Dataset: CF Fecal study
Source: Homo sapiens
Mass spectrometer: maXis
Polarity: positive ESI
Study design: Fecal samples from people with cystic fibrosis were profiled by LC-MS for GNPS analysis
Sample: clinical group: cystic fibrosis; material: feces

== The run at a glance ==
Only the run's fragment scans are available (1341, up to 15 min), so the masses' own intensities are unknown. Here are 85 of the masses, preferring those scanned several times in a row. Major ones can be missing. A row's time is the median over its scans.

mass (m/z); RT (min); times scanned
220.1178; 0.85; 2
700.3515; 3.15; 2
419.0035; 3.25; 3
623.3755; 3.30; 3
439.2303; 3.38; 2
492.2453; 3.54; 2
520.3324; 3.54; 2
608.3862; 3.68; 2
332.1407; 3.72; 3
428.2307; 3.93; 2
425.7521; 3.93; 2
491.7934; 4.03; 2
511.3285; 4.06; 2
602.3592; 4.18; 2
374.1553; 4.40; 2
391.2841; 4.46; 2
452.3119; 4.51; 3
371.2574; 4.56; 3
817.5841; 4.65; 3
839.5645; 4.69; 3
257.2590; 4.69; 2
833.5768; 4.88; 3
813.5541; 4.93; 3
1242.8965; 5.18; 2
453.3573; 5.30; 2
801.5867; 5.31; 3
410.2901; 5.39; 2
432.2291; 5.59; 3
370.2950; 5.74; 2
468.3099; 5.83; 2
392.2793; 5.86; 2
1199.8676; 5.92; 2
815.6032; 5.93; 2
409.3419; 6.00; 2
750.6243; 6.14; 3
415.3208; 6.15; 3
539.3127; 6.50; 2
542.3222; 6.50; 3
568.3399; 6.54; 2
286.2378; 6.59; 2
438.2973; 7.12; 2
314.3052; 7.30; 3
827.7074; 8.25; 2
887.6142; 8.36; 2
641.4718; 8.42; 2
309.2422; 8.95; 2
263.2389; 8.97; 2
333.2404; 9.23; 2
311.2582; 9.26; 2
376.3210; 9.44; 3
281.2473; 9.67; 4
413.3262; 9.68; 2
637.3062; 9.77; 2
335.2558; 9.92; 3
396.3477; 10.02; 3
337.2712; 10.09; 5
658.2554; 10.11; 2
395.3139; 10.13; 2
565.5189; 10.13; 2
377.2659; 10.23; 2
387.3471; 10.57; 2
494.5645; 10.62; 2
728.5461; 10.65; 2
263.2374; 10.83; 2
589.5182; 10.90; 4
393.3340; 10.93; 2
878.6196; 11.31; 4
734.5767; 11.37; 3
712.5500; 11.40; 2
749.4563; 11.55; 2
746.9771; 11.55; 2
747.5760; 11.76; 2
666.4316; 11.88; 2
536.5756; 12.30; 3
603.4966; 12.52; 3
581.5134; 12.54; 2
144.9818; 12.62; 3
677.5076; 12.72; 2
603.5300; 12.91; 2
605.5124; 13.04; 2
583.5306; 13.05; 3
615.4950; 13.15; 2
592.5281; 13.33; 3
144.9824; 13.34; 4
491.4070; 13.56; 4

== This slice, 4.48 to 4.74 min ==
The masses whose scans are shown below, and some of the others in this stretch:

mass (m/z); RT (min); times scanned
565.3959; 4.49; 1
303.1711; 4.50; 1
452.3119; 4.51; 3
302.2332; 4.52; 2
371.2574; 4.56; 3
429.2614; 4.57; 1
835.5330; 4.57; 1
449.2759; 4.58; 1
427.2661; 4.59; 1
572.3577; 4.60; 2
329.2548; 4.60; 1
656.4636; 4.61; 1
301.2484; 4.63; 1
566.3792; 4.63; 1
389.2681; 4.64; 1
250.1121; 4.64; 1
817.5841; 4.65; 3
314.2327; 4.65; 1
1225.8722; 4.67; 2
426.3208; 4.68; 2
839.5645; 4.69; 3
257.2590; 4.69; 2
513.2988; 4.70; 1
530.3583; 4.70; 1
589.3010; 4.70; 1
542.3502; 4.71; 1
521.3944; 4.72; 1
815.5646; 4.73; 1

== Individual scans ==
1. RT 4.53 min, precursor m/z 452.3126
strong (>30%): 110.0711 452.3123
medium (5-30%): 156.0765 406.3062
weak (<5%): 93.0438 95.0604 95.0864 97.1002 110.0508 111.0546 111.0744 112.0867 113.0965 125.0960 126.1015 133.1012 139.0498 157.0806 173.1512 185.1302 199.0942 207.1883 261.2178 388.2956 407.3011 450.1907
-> Ion C24H42N3O5+, likely [M+H]+ of C24H41N3O5; structure open. Class: Carboxylic acids and derivatives.
Peaks:
  452.3123 = precursor
  406.3062 = C23H40N3O3+ (loss of CH2O2)
  156.0765 = C6H10N3O2+
  112.0867 = C5H10N3+
  110.0711 = C5H8N3+
Possible structures for C24H41N3O5 [M+H]+ (probability):
  O=C(O)CCCCCCCCCCCCCCCCC(=O)NC(Cc1cnc[nH]1)C(=O)O (in silico) (12%)
  O=C(CCCCCCCC1OC1CCCCCCCCO)NC(Cc1cnc[nH]1)C(=O)O (in silico) (4%)
  none of these (84%)

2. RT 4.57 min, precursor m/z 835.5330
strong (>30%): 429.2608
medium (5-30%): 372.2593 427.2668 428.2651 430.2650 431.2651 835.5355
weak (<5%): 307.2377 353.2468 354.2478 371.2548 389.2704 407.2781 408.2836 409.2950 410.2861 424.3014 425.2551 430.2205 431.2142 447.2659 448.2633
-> Composition C48H76NaO10+; not identified further. Class: Steroids and steroid derivatives.
Peaks:
  835.5355 = precursor
  431.2651 = C22H39O8+
  371.2548 = C22H36NaO3+
  353.2468 = C24H33O2+

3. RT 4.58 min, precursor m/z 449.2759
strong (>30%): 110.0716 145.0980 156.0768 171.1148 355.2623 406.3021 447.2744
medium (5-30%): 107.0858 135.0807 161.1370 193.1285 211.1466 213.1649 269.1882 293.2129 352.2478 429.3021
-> Small ions: 135.0807 C9H11O+, 107.0858 C8H11+. Formula: undetermined. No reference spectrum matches.

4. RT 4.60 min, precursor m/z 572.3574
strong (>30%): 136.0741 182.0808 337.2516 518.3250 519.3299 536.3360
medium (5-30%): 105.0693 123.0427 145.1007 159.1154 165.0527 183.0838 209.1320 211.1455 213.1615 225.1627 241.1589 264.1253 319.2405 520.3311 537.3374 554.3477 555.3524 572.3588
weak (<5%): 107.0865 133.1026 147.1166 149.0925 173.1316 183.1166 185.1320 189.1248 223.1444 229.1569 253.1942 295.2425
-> C33H49NO7, [M+H]+: Tyr-CA or an isomer (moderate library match). CC(CCC(=O)NC(Cc1ccc(O)cc1)C(=O)O)C1CCC2C3C(O)CC4CC(O)CCC4(C)C3CC(O)C12C.
Peaks:
  572.3588 = precursor
  536.3360 = C33H46NO5+ (loss of 2 H2O)
  518.3250 = C33H44NO4+ (loss of 3 H2O)
  337.2516 = C24H33O+
  319.2405 = C24H31+
  295.2425 = C22H31+
  241.1589 = C17H21O+
  225.1627 = C17H21+
  209.1320 = C16H17+
  185.1320 = C14H17+
  182.0808 = C9H12NO3+
  147.1166 = C11H15+
  145.1007 = C11H13+

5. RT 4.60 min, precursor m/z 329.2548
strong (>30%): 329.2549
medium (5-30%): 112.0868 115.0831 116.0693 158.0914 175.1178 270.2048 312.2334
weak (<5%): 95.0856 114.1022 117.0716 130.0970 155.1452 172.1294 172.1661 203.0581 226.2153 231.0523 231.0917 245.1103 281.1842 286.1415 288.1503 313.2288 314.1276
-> [M+H]+ of C16H32N4O3; a weak lead is C10:0 N-Acyl Arginine, CCCCCCCCCC(=O)NC(CCCNC(=N)N)C(=O)O or something close to it. This structure is predicted, not taken from a compound database. Class: Carboxylic acids and derivatives.
Peaks:
  329.2549 = precursor
  226.2153 = C14H28NO+ (loss of C2H5N3O2)
  175.1178 = C6H15N4O2+ (loss of C10H18O)
  158.0914 = C6H12N3O2+ (loss of C10H21NO)
  130.0970 = C5H12N3O+ (loss of C11H21NO2)
  114.1022 = C5H12N3+
  112.0868 = C5H10N3+
  95.0856 = C7H11+

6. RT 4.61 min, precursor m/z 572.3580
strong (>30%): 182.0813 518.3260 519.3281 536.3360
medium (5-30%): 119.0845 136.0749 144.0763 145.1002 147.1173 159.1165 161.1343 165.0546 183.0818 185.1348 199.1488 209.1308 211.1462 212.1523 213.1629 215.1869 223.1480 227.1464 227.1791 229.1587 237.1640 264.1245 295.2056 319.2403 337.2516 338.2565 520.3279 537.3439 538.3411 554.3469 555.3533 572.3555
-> [M+H]+ of C33H49NO7. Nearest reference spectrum Tyr-CA, CC(CCC(=O)NC(Cc1ccc(O)cc1)C(=O)O)C1CCC2C3C(O)CC4CC(O)CCC4(C)C3CC(O)C12C; the fit is partial, so an isomer is as likely.
Peaks:
  572.3555 = precursor
  536.3360 = C33H46NO5+ (loss of 2 H2O)
  518.3260 = C33H44NO4+ (loss of 3 H2O)
  337.2516 = C24H33O+
  319.2403 = C24H31+
  295.2056 = C21H27O+
  237.1640 = C18H21+
  229.1587 = C16H21O+
  227.1791 = C17H23+
  223.1480 = C17H19+
  213.1629 = C16H21+
  199.1488 = C15H19+
  182.0813 = C9H12NO3+
  165.0546 = C9H9O3+
  159.1165 = C12H15+
  147.1173 = C11H15+
  145.1002 = C11H13+
  136.0749 = C8H10NO+

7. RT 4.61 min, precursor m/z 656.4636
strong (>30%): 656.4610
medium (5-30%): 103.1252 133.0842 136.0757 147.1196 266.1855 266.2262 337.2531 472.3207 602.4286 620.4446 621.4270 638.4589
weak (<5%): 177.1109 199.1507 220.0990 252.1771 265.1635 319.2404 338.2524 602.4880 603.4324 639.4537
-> Ion formula probably C38H62N3O6+.
Peaks:
  656.4610 = precursor
  621.4270 = C38H57N2O5+ (loss of H2O + NH3)
  620.4446 = C38H58N3O4+ (loss of 2 H2O)
  603.4324 = C35H59N2O6+ (loss of C3H3N)
  602.4286 = C38H56N3O3+ (loss of 3 H2O)
  338.2524 = C16H36NO6+
  337.2531 = C24H33O+
  319.2404 = C24H31+
  266.1855 = C14H24N3O2+
  265.1635 = C12H25O6+
  220.0990 = C15H12N2+•
  136.0757 = C8H10NO+

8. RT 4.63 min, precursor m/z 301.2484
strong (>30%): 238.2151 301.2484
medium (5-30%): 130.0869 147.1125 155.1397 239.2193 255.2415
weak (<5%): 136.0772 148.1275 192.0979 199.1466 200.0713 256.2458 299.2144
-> Precursor loses CH2O2 to 255.2415. Ranked ion formulas (unconfirmed): C16H33N2O3+ 0.79. The first would be C16H32N2O3 as [M+H]+. If C16H33N2O3+: peaks explained: 255.2415 C15H31N2O+, 238.2151 C15H28NO+, 147.1125 C6H15N2O2+, 130.0869 C6H12NO2+. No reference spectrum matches.

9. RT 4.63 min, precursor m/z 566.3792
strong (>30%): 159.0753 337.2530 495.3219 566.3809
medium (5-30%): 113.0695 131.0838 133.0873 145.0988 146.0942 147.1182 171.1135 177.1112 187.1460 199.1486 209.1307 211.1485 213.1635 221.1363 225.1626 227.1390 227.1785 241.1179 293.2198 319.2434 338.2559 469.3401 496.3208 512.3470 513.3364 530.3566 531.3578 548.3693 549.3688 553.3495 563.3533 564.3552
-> [M+H]+ of C30H51N3O7; a weak lead is Citrulline-CA, CC(CCC(=O)NC(CCCNC(N)=O)C(=O)O)C1CCC2C3C(O)CC4CC(O)CCC4(C)C3CC(O)C12C or something close to it. Class: Steroids and steroid derivatives.
Peaks:
  566.3809 = precursor
  548.3693 = C30H50N3O6+ (loss of H2O)
  530.3566 = C30H48N3O5+ (loss of 2 H2O)
  512.3470 = C30H46N3O4+ (loss of 3 H2O)
  495.3219 = C30H43N2O4+
  469.3401 = C29H45N2O3+
  241.1179 = C11H17N2O4+
  227.1785 = C17H23+
  227.1390 = C11H19N2O3+
  225.1626 = C17H21+
  213.1635 = C16H21+
  211.1485 = C16H19+
  199.1486 = C15H19+
  171.1135 = C8H15N2O2+
  159.0753 = C6H11N2O3+
Possible structures for C30H51N3O7 [M+H]+ (probability):
  Citrulline-CA, CC(CCC(=O)NC(CCCNC(N)=O)C(=O)O)C1CCC2C3C(O)CC4CC(O)CCC4(C)C3CC(O)C12C (21%)
  none of these (79%)

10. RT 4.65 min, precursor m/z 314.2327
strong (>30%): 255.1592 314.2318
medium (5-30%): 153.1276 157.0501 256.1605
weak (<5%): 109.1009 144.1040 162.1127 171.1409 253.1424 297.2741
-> Composition C17H32NO4+; not identified further. Class: Fatty Acyls.
Peaks:
  314.2318 = precursor
  255.1592 = C14H23O4+ (loss of C3H9N)
  157.0501 = C7H9O4+ (loss of C10H23N)
  153.1276 = C10H17O+ (loss of C7H15NO3)

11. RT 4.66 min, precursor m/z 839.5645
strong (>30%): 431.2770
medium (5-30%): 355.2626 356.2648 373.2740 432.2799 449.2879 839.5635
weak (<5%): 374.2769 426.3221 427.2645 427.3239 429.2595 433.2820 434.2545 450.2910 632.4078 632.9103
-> Composition C48H80NaO10+; not identified further. Class: Steroids and steroid derivatives.
Peaks:
  839.5635 = precursor
  373.2740 = C24H37O3+
  355.2626 = C24H35O2+

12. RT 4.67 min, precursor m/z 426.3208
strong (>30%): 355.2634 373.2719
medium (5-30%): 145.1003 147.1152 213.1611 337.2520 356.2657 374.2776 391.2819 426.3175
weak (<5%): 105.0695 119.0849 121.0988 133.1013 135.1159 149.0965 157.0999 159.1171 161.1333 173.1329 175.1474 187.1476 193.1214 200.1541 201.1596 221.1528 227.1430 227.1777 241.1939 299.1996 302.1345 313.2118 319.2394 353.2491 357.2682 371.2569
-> [M+NH4]+ of C24H40O5. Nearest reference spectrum cholic acid, CC(CCC(=O)O)C1CCC2C3C(O)CC4CC(O)CCC4(C)C3CC(O)C12C; the fit is partial, so an isomer is as likely. Class: Lipids and lipid-like molecules / Steroids and steroid derivatives.
Peaks:
  426.3175 = precursor
  391.2819 = C24H39O4+ (loss of H2O + NH3)
  373.2719 = C24H37O3+ (loss of 2 H2O + NH3)
  355.2634 = C24H35O2+
  337.2520 = C24H33O+
  227.1777 = C17H23+
  227.1430 = C16H19O+
  173.1329 = C13H17+
  159.1171 = C12H15+
  145.1003 = C11H13+
  135.1159 = C10H15+
  133.1013 = C10H13+
  119.0849 = C9H11+
  105.0695 = C8H9+

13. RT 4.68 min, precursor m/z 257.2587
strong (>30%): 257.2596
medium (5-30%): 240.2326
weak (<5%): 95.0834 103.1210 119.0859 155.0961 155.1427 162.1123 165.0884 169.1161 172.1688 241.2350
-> Ion C15H33N2O+, likely [M+H]+ of C15H32N2O; structure open. Class: Fatty Acyls.
Peaks:
  257.2596 = precursor
  240.2326 = C15H30NO+ (loss of NH3)
  172.1688 = C10H22NO+ (loss of C5H11N)
  155.1427 = C10H19O+ (loss of C5H14N2)
  119.0859 = C9H11+

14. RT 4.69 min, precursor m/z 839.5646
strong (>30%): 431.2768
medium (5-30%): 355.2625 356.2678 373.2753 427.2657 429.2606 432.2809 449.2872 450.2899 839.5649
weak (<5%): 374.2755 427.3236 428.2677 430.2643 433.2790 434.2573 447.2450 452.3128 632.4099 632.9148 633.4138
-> Comes out with scan 12, and the two masses fit one molecule, C24H40O5, as [M+NH4]+ there and [2M+Na]+ here. The ion is then C48H80NaO10+.
Peaks:
  839.5649 = precursor
  427.2657 = C21H40NaO7+
  373.2753 = C24H37O3+
  355.2625 = C24H35O2+

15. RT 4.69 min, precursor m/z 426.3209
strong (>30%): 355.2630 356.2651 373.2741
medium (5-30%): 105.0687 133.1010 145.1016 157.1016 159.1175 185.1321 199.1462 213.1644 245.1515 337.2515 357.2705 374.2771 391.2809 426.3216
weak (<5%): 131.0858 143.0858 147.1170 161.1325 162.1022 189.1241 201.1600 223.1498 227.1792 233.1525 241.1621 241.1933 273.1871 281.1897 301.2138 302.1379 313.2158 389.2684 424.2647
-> [M+NH4]+ of C24H40O5: cholic acid, CC(CCC(=O)O)C1CCC2C3C(O)CC4CC(O)CCC4(C)C3CC(O)C12C, or an isomer much like it. Class: Steroids and steroid derivatives.
Peaks:
  426.3216 = precursor
  373.2741 = C24H37O3+ (loss of 2 H2O + NH3)
  355.2630 = C24H35O2+
  337.2515 = C24H33O+
  213.1644 = C16H21+
  185.1321 = C14H17+
  161.1325 = C12H17+
  159.1175 = C12H15+
  157.1016 = C12H13+
  147.1170 = C11H15+
  145.1016 = C11H13+
  133.1010 = C10H13+
  131.0858 = C10H11+
Possible structures for C24H40O5 [M+NH4]+ (probability):
  cholic acid, CC(CCC(=O)O)C1CCC2C3C(O)CC4CC(O)CCC4(C)C3CC(O)C12C (44%)
  Muricholic acid, CC(CCC(=O)O)C1CCC2C3C(O)C(O)C4CC(O)CCC4(C)C3CCC12C (10%)
  CC(CCC(=O)O)C1C(O)CC2C3C(O)CC4CCCCC4(C)C3CC(O)C21C (7%)
  CC(CCC(=O)O)C1CC(O)C2C3CCC4CC(O)CCC4(C)C3C(O)CC12C (5%)
  1,3,12-Trihydroxycholan-24-oic acid, CC(CCC(=O)O)C1CCC2C3CCC4CC(O)CC(O)C4(C)C3CC(O)C12C (4%)
  none of these (30%)

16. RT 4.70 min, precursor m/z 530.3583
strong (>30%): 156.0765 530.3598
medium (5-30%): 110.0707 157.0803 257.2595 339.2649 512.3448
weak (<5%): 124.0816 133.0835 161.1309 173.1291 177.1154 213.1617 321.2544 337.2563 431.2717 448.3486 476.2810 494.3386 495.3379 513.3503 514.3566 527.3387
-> Composition C30H48N3O5+; not identified further. Class: Steroids and steroid derivatives.
Peaks:
  530.3598 = precursor
  512.3448 = C30H46N3O4+ (loss of H2O)
  494.3386 = C30H44N3O3+ (loss of 2 H2O)
  339.2649 = C19H35N2O3+ (loss of C11H13NO2)
  257.2595 = C15H33N2O+
  156.0765 = C6H10N3O2+
  110.0707 = C5H8N3+

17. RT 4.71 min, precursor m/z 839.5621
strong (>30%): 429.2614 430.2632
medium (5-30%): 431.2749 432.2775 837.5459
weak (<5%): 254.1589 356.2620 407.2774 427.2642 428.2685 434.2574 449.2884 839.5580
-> Appears at about the same time as scan 15, and the two masses fit one molecule, C24H40O5, as [M+NH4]+ there and [2M+Na]+ here. That would make the ion C48H80NaO10+.

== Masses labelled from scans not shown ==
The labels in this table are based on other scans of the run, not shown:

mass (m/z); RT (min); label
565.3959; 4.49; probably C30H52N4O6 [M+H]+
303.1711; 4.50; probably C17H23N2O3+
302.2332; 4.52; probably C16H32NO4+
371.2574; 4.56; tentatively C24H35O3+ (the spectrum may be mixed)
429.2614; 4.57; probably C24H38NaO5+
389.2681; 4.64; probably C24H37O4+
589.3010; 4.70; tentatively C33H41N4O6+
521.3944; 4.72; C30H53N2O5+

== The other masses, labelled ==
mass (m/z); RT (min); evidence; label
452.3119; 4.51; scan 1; probably C24H41N3O5 [M+H]+
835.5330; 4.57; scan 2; C48H76NaO10+
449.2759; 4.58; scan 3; unknown
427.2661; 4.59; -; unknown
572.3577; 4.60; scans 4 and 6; tentatively Tyr-CA or an isomer, C33H49NO7 [M+H]+
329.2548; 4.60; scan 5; tentatively C10:0 N-Acyl Arginine or an isomer, C16H32N4O3 [M+H]+
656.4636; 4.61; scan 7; tentatively C38H62N3O6+
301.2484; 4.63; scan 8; unknown
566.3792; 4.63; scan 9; tentatively Citrulline-CA or an isomer, C30H51N3O7 [M+H]+
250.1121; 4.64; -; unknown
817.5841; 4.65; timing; probably [2M+H]+ of the molecule that gives 426.3208 (cholic acid or an isomer)
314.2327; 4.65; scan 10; C17H32NO4+
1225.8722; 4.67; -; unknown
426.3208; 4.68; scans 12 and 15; cholic acid or an isomer, C24H40O5 [M+NH4]+
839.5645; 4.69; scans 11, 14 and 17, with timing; probably [2M+Na]+ of the molecule that gives 426.3208 (cholic acid or an isomer)
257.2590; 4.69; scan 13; probably C15H32N2O [M+H]+
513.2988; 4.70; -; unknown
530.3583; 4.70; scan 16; C30H48N3O5+
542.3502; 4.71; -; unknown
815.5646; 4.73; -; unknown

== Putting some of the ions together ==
- At 4.68 min, 3 masses probably come from one molecule, cholic acid or an isomer (C24H40O5): 426.3208 [M+NH4]+, 817.5841 [2M+H]+ and 839.5645 [2M+Na]+.